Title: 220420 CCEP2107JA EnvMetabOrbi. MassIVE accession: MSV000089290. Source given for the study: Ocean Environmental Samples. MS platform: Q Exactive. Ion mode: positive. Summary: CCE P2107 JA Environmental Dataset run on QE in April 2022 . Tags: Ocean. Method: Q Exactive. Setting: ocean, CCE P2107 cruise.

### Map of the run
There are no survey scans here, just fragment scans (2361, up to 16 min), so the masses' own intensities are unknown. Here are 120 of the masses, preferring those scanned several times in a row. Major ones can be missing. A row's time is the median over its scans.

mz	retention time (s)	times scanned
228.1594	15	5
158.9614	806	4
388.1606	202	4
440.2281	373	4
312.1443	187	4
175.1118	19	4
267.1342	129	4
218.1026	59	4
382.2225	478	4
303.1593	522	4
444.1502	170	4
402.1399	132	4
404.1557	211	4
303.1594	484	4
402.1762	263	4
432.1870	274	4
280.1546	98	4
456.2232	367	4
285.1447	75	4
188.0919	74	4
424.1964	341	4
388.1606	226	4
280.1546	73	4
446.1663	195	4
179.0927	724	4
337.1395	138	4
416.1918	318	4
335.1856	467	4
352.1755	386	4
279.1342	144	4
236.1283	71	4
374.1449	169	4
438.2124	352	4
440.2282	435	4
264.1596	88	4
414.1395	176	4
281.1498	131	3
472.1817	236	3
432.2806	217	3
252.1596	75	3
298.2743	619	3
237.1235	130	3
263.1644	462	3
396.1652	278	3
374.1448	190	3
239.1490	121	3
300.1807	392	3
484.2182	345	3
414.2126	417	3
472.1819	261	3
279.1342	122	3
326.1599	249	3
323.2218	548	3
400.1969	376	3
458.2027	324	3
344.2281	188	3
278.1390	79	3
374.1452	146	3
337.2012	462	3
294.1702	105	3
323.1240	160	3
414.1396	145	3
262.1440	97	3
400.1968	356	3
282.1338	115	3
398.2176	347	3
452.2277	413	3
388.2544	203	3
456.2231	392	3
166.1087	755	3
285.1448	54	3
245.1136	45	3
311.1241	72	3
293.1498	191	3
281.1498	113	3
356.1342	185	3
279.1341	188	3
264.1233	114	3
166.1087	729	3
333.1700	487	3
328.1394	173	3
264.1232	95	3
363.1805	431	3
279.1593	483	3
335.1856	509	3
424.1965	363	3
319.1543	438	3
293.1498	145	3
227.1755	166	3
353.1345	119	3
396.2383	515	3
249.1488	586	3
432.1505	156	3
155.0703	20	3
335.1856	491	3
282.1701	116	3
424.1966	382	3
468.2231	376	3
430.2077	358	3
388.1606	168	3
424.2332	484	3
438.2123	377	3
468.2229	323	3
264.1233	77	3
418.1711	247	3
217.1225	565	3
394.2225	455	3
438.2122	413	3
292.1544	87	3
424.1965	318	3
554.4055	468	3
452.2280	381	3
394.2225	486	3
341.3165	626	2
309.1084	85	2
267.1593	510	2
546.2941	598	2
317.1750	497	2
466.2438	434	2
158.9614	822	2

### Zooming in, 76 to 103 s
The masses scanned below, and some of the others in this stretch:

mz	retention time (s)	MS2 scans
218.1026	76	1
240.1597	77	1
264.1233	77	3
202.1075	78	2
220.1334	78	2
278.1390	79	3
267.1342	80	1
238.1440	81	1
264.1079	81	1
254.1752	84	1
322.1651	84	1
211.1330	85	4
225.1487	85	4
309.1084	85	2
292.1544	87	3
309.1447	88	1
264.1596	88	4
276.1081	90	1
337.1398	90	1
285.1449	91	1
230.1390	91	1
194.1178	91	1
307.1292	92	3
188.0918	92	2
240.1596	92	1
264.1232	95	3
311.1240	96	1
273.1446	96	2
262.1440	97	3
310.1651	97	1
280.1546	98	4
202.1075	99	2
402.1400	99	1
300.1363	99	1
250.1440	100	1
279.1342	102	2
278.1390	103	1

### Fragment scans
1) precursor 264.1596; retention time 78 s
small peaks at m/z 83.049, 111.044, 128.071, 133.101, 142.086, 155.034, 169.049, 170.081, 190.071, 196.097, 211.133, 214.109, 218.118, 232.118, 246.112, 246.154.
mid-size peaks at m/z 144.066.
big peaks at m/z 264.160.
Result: Best ion formula, uncertain: C15H22NO3+. (p = 0.76).
Fragment ions: 264.160 = C15H22NO3+ precursor | 218.118 = C13H16NO2+ loss of C2H6O | 211.133 = C12H19O3+ loss of C3H3N | 196.097 = C10H14NO3+ loss of C5H8 | 170.081 = C8H12NO3+ loss of C7H10 | 144.066 = C6H10NO3+ | 142.086 = C7H12NO2+ | 128.071 = C6H10NO2+ | 111.044 = C6H7O2+ | 83.049 = C5H7O+

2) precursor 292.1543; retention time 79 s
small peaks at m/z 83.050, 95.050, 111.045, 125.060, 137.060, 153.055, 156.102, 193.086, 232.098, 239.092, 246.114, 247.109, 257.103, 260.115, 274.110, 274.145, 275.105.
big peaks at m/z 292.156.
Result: Best ion formula, uncertain: C16H22NO4+. (p = 0.59).
Fragment ions: 292.156 = C16H22NO4+ precursor | 232.098 = C13H14NO3+ loss of C3H8O | 193.086 = C11H13O3+ loss of C5H9NO | 156.102 = C8H14NO2+ | 153.055 = C8H9O3+ | 137.060 = C8H9O2+ | 125.060 = C7H9O2+ | 111.045 = C6H7O2+ | 95.050 = C6H7O+ | 83.050 = C5H7O+

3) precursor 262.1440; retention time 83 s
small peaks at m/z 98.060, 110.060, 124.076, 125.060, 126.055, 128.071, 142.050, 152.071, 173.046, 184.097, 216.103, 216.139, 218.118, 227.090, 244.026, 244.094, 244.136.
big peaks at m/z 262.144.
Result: C15H20NO3+; most likely C15H19NO3 as [M+H]+. No structure assigned. (p = 0.71).
Fragment ions: 262.144 = C15H20NO3+ precursor | 218.118 = C13H16NO2+ loss of C2H4O | 216.139 = C14H18NO+ loss of CH2O2 | 216.103 = C13H14NO2+ loss of C2H6O | 184.097 = C9H14NO3+ loss of C6H6 | 173.046 = C10H7NO2+• | 152.071 = C8H10NO2+ | 142.050 = C6H8NO3+ | 128.071 = C6H10NO2+ | 126.055 = C6H8NO2+ | 125.060 = C7H9O2+ | 124.076 = C7H10NO+ | 110.060 = C6H8NO+ | 98.060 = C5H8NO+

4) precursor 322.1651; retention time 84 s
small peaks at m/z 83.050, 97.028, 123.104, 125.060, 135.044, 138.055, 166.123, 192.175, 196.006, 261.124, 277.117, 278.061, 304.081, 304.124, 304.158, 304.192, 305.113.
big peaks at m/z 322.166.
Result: Best ion formula, uncertain: C17H24NO5+. (p = 0.57).
Fragment ions: 322.166 = C17H24NO5+ precursor | 192.175 = C13H22N+ | 166.123 = C10H16NO+ | 138.055 = C7H8NO2+ | 135.044 = C8H7O2+ | 125.060 = C7H9O2+ | 97.028 = C5H5O2+ | 83.050 = C5H7O+

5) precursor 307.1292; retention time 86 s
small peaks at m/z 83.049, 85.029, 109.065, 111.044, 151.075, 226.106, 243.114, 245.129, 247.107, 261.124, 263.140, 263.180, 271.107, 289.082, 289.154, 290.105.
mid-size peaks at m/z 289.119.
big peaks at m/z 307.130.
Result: Composition C15H19N2O5+; not identified further. (p = 1.00).
Fragment ions: 307.130 = C15H19N2O5+ precursor | 289.119 = C15H17N2O4+ loss of H2O | 271.107 = C15H15N2O3+ loss of 2 H2O | 261.124 = C14H17N2O3+ loss of CH2O2 | 245.129 = C14H17N2O2+ loss of CH2O3 | 151.075 = C9H11O2+ | 111.044 = C6H7O2+ | 109.065 = C7H9O+ | 85.029 = C4H5O2+ | 83.049 = C5H7O+

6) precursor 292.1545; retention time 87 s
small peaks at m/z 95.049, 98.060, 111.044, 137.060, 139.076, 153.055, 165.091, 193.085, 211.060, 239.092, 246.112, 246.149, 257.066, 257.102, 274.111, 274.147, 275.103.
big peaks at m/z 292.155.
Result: Composition C16H22NO4+; not identified further. (p = 0.97).
Fragment ions: 292.155 = C16H22NO4+ precursor | 246.149 = C15H20NO2+ loss of CH2O2 | 193.085 = C11H13O3+ loss of C5H9NO | 165.091 = C10H13O2+ | 153.055 = C8H9O3+ | 139.076 = C8H11O2+ | 137.060 = C8H9O2+ | 111.044 = C6H7O2+ | 98.060 = C5H8NO+ | 95.049 = C6H7O+

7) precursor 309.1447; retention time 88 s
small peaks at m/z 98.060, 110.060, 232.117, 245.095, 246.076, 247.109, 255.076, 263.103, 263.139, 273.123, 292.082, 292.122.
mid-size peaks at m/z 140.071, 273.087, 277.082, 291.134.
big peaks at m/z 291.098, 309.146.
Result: Composition C15H21N2O5+; not identified further. A better scan would help confirm this.

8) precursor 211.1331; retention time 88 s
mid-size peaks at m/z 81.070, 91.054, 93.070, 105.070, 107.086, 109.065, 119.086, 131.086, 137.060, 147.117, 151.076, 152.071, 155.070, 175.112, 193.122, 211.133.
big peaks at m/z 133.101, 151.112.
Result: Jasmonic acid, C12H18O3, [M+H]+, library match (level 2). SMILES CCC=CCC1C(=O)CCC1CC(=O)O.
Fragment ions: 211.133 = C12H19O3+ precursor | 193.122 = C12H17O2+ loss of H2O | 175.112 = C12H15O+ loss of 2 H2O | 155.070 = C8H11O3+ from *CC1C(=O)CCC1CC(=O)O | 151.112 = C10H15O+ from *C1CCC(=O)C1CC=CCC | 151.076 = C9H11O2+ loss of C3H8O | 147.117 = C11H15+ loss of CH2O2 + H2O | 137.060 = C8H9O2+ loss of C4H10O | 131.086 = C10H11+ | 119.086 = C9H11+ loss of C3H8O3 | 109.065 = C7H9O+ | 107.086 = C8H11+ | 105.070 = C8H9+ | 93.070 = C7H9+ | 91.054 = C7H7+ | 81.070 = C6H9+

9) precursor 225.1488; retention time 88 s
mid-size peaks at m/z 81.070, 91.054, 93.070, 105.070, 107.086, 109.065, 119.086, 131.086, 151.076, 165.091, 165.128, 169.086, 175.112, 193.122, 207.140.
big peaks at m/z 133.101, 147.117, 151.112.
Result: Composition C13H21O3+; not identified further. (p = 1.00).
Fragment ions: 193.122 = C12H17O2+ loss of CH4O | 175.112 = C12H15O+ | 169.086 = C9H13O3+ loss of C4H8 | 165.128 = C11H17O+ loss of C2H4O2 | 165.091 = C10H13O2+ loss of C3H8O | 151.112 = C10H15O+ loss of C3H6O2 | 151.076 = C9H11O2+ loss of C4H10O | 147.117 = C11H15+ loss of C2H6O3 | 131.086 = C10H11+ | 119.086 = C9H11+ | 109.065 = C7H9O+ | 107.086 = C8H11+ | 105.070 = C8H9+ | 93.070 = C7H9+ | 91.054 = C7H7+ | 81.070 = C6H9+

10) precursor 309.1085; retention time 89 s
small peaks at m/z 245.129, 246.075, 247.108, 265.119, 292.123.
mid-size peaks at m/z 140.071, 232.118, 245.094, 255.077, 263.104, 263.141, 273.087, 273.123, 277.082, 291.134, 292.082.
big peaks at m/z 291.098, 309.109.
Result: Composition C14H17N2O6+; not identified further. (p = 1.00).
Fragment ions: 309.109 = C14H17N2O6+ precursor | 292.082 = C14H14NO6+ loss of NH3 | 291.098 = C14H15N2O5+ loss of H2O | 277.082 = C13H13N2O5+ loss of CH4O | 273.087 = C14H13N2O4+ loss of 2 H2O | 265.119 = C13H17N2O4+ loss of CO2 | 263.104 = C13H15N2O4+ loss of CH2O2 | 255.077 = C14H11N2O3+ loss of 3 H2O | 247.108 = C13H15N2O3+ loss of CH2O3 | 140.071 = C7H10NO2+

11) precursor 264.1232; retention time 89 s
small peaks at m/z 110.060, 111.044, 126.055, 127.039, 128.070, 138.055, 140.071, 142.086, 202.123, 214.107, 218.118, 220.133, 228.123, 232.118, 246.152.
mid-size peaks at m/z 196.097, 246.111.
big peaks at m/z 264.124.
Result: Composition C14H18NO4+; not identified further. (p = 1.00).
Fragment ions: 264.124 = C14H18NO4+ precursor | 220.133 = C13H18NO2+ loss of CO2 | 218.118 = C13H16NO2+ loss of CH2O2 | 214.107 = C10H16NO4+ loss of C4H2 | 202.123 = C13H16NO+ loss of CH2O3 | 196.097 = C10H14NO3+ loss of C4H4O | 142.086 = C7H12NO2+ | 140.071 = C7H10NO2+ | 138.055 = C7H8NO2+ | 128.070 = C6H10NO2+ | 127.039 = C6H7O3+ | 126.055 = C6H8NO2+ | 111.044 = C6H7O2+ | 110.060 = C6H8NO+

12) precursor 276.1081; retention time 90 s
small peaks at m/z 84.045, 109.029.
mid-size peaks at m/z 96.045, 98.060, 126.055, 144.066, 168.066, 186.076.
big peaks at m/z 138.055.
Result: Composition C11H18NO7+; not identified further. (p = 1.00).
Fragment ions: 186.076 = C8H12NO4+ loss of C3H6O3 | 168.066 = C8H10NO3+ | 144.066 = C6H10NO3+ | 138.055 = C7H8NO2+ | 126.055 = C6H8NO2+ | 109.029 = C6H5O2+ | 98.060 = C5H8NO+ | 96.045 = C5H6NO+ | 84.045 = C4H6NO+

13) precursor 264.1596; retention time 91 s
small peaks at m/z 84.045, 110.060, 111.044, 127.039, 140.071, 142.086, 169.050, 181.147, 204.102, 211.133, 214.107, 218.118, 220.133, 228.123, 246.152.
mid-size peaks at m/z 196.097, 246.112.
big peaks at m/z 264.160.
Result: Composition C15H22NO3+; not identified further. (p = 1.00).
Fragment ions: 264.160 = C15H22NO3+ precursor | 220.133 = C13H18NO2+ loss of C2H4O | 218.118 = C13H16NO2+ loss of C2H6O | 211.133 = C12H19O3+ loss of C3H3N | 204.102 = C12H14NO2+ loss of C3H8O | 196.097 = C10H14NO3+ loss of C5H8 | 142.086 = C7H12NO2+ | 140.071 = C7H10NO2+ | 127.039 = C6H7O3+ | 111.044 = C6H7O2+ | 110.060 = C6H8NO+ | 84.045 = C4H6NO+

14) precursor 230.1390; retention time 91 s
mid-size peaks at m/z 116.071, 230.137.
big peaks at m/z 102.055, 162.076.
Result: C11H20NO4+; most likely C11H19NO4 as [M+H]+. No structure assigned. (p = 0.91).
Fragment ions: 230.137 = C11H20NO4+ precursor | 162.076 = C6H12NO4+ loss of C5H8 | 116.071 = C5H10NO2+ | 102.055 = C4H8NO2+

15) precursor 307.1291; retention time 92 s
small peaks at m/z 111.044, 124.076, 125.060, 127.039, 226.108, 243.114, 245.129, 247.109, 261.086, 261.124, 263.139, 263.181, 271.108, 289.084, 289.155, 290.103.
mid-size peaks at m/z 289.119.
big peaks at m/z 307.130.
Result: Composition C15H19N2O5+; not identified further. (p = 1.00).
Fragment ions: 307.130 = C15H19N2O5+ precursor | 290.103 = C15H16NO5+ loss of NH3 | 289.119 = C15H17N2O4+ loss of H2O | 271.108 = C15H15N2O3+ loss of 2 H2O | 263.139 = C14H19N2O3+ loss of CO2 | 261.124 = C14H17N2O3+ loss of CH2O2 | 247.109 = C13H15N2O3+ loss of C2H4O2 | 245.129 = C14H17N2O2+ loss of CH2O3 | 243.114 = C14H15N2O2+ loss of CH2O2 + H2O | 226.108 = C11H16NO4+ loss of C4H3NO | 127.039 = C6H7O3+ | 125.060 = C7H9O2+ | 124.076 = C7H10NO+ | 111.044 = C6H7O2+

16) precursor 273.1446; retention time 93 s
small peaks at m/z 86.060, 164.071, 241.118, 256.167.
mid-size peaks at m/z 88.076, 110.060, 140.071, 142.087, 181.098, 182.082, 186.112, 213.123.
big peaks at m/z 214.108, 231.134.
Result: Composition C12H21N2O5+; not identified further. (p = 0.99).
Fragment ions: 241.118 = C11H17N2O4+ loss of CH4O | 231.134 = C10H19N2O4+ loss of C2H2O | 214.108 = C10H16NO4+ loss of C2H5NO | 213.123 = C10H17N2O3+ loss of C2H4O2 | 186.112 = C9H16NO3+ loss of C3H5NO2 | 182.082 = C9H12NO3+ loss of C3H9NO2 | 181.098 = C9H13N2O2+ loss of C3H8O3 | 164.071 = C9H10NO2+ | 142.087 = C7H12NO2+ | 140.071 = C7H10NO2+ | 110.060 = C6H8NO+ | 88.076 = C4H10NO+ | 86.060 = C4H8NO+

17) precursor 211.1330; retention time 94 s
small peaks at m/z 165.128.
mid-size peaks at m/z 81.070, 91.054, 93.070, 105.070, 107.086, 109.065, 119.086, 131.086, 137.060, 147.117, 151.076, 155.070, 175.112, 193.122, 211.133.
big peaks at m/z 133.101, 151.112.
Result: Jasmonic acid, C12H18O3, [M+H]+, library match (level 2). SMILES CCC=CCC1C(=O)CCC1CC(=O)O No standard was run, so an isomer is possible.
Fragment ions: 211.133 = C12H19O3+ precursor | 193.122 = C12H17O2+ loss of H2O | 175.112 = C12H15O+ loss of 2 H2O | 165.128 = C11H17O+ loss of CH2O2 | 155.070 = C8H11O3+ from *CC1C(=O)CCC1CC(=O)O | 151.112 = C10H15O+ from *C1CCC(=O)C1CC=CCC | 151.076 = C9H11O2+ loss of C3H8O | 147.117 = C11H15+ loss of CH2O2 + H2O | 137.060 = C8H9O2+ loss of C4H10O | 131.086 = C10H11+ | 119.086 = C9H11+ loss of C3H8O3 | 109.065 = C7H9O+ | 107.086 = C8H11+ | 105.070 = C8H9+ | 93.070 = C7H9+ | 91.054 = C7H7+ | 81.070 = C6H9+

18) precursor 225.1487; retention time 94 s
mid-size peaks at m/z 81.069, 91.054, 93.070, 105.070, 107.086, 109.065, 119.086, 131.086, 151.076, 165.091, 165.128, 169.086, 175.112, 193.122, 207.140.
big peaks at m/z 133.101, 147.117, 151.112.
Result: Composition C13H21O3+; not identified further. (p = 1.00).
Fragment ions: 193.122 = C12H17O2+ loss of CH4O | 175.112 = C12H15O+ | 169.086 = C9H13O3+ loss of C4H8 | 165.128 = C11H17O+ loss of C2H4O2 | 165.091 = C10H13O2+ loss of C3H8O | 151.112 = C10H15O+ loss of C3H6O2 | 151.076 = C9H11O2+ loss of C4H10O | 147.117 = C11H15+ loss of C2H6O3 | 131.086 = C10H11+ | 119.086 = C9H11+ | 109.065 = C7H9O+ | 107.086 = C8H11+ | 105.070 = C8H9+ | 93.070 = C7H9+ | 91.054 = C7H7+ | 81.069 = C6H9+

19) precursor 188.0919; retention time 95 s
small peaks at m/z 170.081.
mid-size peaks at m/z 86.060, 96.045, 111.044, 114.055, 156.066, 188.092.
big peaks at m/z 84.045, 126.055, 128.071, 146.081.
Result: Composition C8H14NO4+; not identified further. (p = 1.00). Class: Organooxygen compounds.
Fragment ions: 188.092 = C8H14NO4+ precursor | 170.081 = C8H12NO3+ loss of H2O | 156.066 = C7H10NO3+ loss of CH4O | 146.081 = C6H12NO3+ loss of C2H2O | 128.071 = C6H10NO2+ loss of C2H4O2 | 126.055 = C6H8NO2+ loss of C2H6O2 | 114.055 = C5H8NO2+ loss of C3H6O2 | 111.044 = C6H7O2+ loss of C2H7NO2 | 96.045 = C5H6NO+ loss of C3H8O3 | 86.060 = C4H8NO+ | 84.045 = C4H6NO+

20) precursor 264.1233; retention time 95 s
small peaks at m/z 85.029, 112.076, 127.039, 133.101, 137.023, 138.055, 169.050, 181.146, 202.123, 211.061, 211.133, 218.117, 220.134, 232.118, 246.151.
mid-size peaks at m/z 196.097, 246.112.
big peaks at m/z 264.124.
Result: Composition C14H18NO4+; not identified further. (p = 1.00).
Fragment ions: 264.124 = C14H18NO4+ precursor | 246.112 = C14H16NO3+ loss of H2O | 220.134 = C13H18NO2+ loss of CO2 | 218.117 = C13H16NO2+ loss of CH2O2 | 202.123 = C13H16NO+ loss of CH2O3 | 196.097 = C10H14NO3+ loss of C4H4O | 169.050 = C8H9O4+ loss of C6H9N | 138.055 = C7H8NO2+ | 137.023 = C7H5O3+ | 127.039 = C6H7O3+ | 112.076 = C6H10NO+ | 85.029 = C4H5O2+

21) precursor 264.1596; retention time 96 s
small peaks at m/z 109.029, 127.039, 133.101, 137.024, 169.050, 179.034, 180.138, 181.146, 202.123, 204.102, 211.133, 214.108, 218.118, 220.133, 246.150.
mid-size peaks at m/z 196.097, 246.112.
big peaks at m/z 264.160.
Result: Composition C15H22NO3+; not identified further. (p = 1.00).
Fragment ions: 264.160 = C15H22NO3+ precursor | 220.133 = C13H18NO2+ loss of C2H4O | 218.118 = C13H16NO2+ loss of C2H6O | 211.133 = C12H19O3+ loss of C3H3N | 204.102 = C12H14NO2+ loss of C3H8O | 202.123 = C13H16NO+ loss of C2H6O2 | 196.097 = C10H14NO3+ loss of C5H8 | 180.138 = C11H18NO+ loss of C4H4O2 | 137.024 = C7H5O3+ | 127.039 = C6H7O3+ | 109.029 = C6H5O2+

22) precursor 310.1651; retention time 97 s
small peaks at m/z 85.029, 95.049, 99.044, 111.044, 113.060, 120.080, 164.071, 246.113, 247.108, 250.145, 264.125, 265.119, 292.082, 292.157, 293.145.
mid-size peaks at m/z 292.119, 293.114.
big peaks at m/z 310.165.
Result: Composition C16H24NO5+; not identified further. Another ion of the same compound would help confirm this.

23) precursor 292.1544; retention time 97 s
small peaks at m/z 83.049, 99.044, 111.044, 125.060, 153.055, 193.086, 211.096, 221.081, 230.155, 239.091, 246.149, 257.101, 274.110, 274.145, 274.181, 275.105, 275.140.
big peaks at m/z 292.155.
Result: Composition C16H22NO4+; not identified further. (p = 0.97).
Fragment ions: 292.155 = C16H22NO4+ precursor | 274.145 = C16H20NO3+ loss of H2O | 246.149 = C15H20NO2+ loss of CH2O2 | 230.155 = C15H20NO+ loss of CH2O3 | 221.081 = C12H13O4+ loss of C4H9N | 211.096 = C11H15O4+ loss of C5H7N | 193.086 = C11H13O3+ loss of C5H9NO | 153.055 = C8H9O3+ | 125.060 = C7H9O2+ | 111.044 = C6H7O2+ | 99.044 = C5H7O2+ | 83.049 = C5H7O+

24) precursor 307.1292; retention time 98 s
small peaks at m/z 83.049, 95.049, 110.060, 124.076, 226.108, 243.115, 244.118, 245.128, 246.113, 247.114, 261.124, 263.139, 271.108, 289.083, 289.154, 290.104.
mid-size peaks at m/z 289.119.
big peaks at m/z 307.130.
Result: Composition C15H19N2O5+; not identified further. (p = 1.00).
Fragment ions: 307.130 = C15H19N2O5+ precursor | 289.119 = C15H17N2O4+ loss of H2O | 271.108 = C15H15N2O3+ loss of 2 H2O | 263.139 = C14H19N2O3+ loss of CO2 | 261.124 = C14H17N2O3+ loss of CH2O2 | 246.113 = C14H16NO3+ loss of CH3NO2 | 245.128 = C14H17N2O2+ loss of CH2O3 | 226.108 = C11H16NO4+ loss of C4H3NO | 124.076 = C7H10NO+ | 110.060 = C6H8NO+ | 95.049 = C6H7O+ | 83.049 = C5H7O+

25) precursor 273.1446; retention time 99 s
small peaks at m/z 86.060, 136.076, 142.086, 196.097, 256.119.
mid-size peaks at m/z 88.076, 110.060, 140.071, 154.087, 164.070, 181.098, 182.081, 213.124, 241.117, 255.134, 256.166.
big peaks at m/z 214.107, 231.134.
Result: Composition C12H21N2O5+; not identified further. (p = 0.99).
Fragment ions: 256.119 = C12H18NO5+ loss of NH3 | 255.134 = C12H19N2O4+ loss of H2O | 231.134 = C10H19N2O4+ loss of C2H2O | 214.107 = C10H16NO4+ loss of C2H5NO | 213.124 = C10H17N2O3+ loss of C2H4O2 | 196.097 = C10H14NO3+ loss of C2H7NO2 | 182.081 = C9H12NO3+ loss of C3H9NO2 | 181.098 = C9H13N2O2+ loss of C3H8O3 | 164.070 = C9H10NO2+ | 154.087 = C8H12NO2+ | 142.086 = C7H12NO2+ | 140.071 = C7H10NO2+ | 136.076 = C8H10NO+ | 110.060 = C6H8NO+ | 88.076 = C4H10NO+ | 86.060 = C4H8NO+

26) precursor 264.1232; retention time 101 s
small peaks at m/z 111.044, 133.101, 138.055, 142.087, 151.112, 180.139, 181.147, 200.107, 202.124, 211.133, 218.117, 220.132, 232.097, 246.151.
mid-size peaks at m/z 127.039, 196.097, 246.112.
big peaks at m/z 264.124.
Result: Composition C14H18NO4+; not identified further. (p = 1.00).
Fragment ions: 264.124 = C14H18NO4+ precursor | 246.112 = C14H16NO3+ loss of H2O | 232.097 = C13H14NO3+ loss of CH4O | 220.132 = C13H18NO2+ loss of CO2 | 218.117 = C13H16NO2+ loss of CH2O2 | 200.107 = C13H14NO+ loss of CH2O2 + H2O | 196.097 = C10H14NO3+ loss of C4H4O | 180.139 = C11H18NO+ loss of C3O3 | 151.112 = C10H15O+ | 142.087 = C7H12NO2+ | 138.055 = C7H8NO2+ | 127.039 = C6H7O3+ | 111.044 = C6H7O2+

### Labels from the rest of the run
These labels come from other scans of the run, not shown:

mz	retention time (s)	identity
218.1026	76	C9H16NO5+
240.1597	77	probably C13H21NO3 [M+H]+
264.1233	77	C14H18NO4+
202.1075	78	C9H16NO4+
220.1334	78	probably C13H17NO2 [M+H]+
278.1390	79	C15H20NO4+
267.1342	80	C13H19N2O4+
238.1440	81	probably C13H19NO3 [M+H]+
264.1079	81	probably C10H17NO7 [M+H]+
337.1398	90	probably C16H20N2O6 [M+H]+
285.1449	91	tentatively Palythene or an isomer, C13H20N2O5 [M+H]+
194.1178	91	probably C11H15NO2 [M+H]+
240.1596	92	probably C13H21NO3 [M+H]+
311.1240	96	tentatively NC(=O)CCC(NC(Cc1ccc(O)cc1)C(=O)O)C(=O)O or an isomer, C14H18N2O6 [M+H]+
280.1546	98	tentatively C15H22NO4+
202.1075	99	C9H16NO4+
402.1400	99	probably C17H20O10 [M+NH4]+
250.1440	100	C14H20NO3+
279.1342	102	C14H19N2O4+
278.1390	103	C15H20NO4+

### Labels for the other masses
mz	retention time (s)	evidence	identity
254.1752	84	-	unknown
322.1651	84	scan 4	tentatively C17H24NO5+
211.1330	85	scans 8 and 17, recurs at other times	putatively Jasmonic acid, C12H18O3 [M+H]+ (perhaps background, or a peak's tail)
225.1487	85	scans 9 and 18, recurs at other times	C13H21O3+ (perhaps background, or a peak's tail)
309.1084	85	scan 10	C14H17N2O6+
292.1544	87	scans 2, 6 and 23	tentatively C16H22NO4+
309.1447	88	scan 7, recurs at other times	probably C15H21N2O5+ (perhaps background, or a peak's tail)
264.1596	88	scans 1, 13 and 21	tentatively C15H22NO3+
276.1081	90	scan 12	C11H18NO7+
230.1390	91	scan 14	probably C11H19NO4 [M+H]+
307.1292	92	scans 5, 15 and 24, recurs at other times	C15H19N2O5+ (perhaps background, or a peak's tail)
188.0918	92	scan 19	C8H14NO4+
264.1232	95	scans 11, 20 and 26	C14H18NO4+
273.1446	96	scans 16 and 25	C12H21N2O5+
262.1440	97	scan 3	probably C15H19NO3 [M+H]+
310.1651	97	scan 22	probably C16H24NO5+
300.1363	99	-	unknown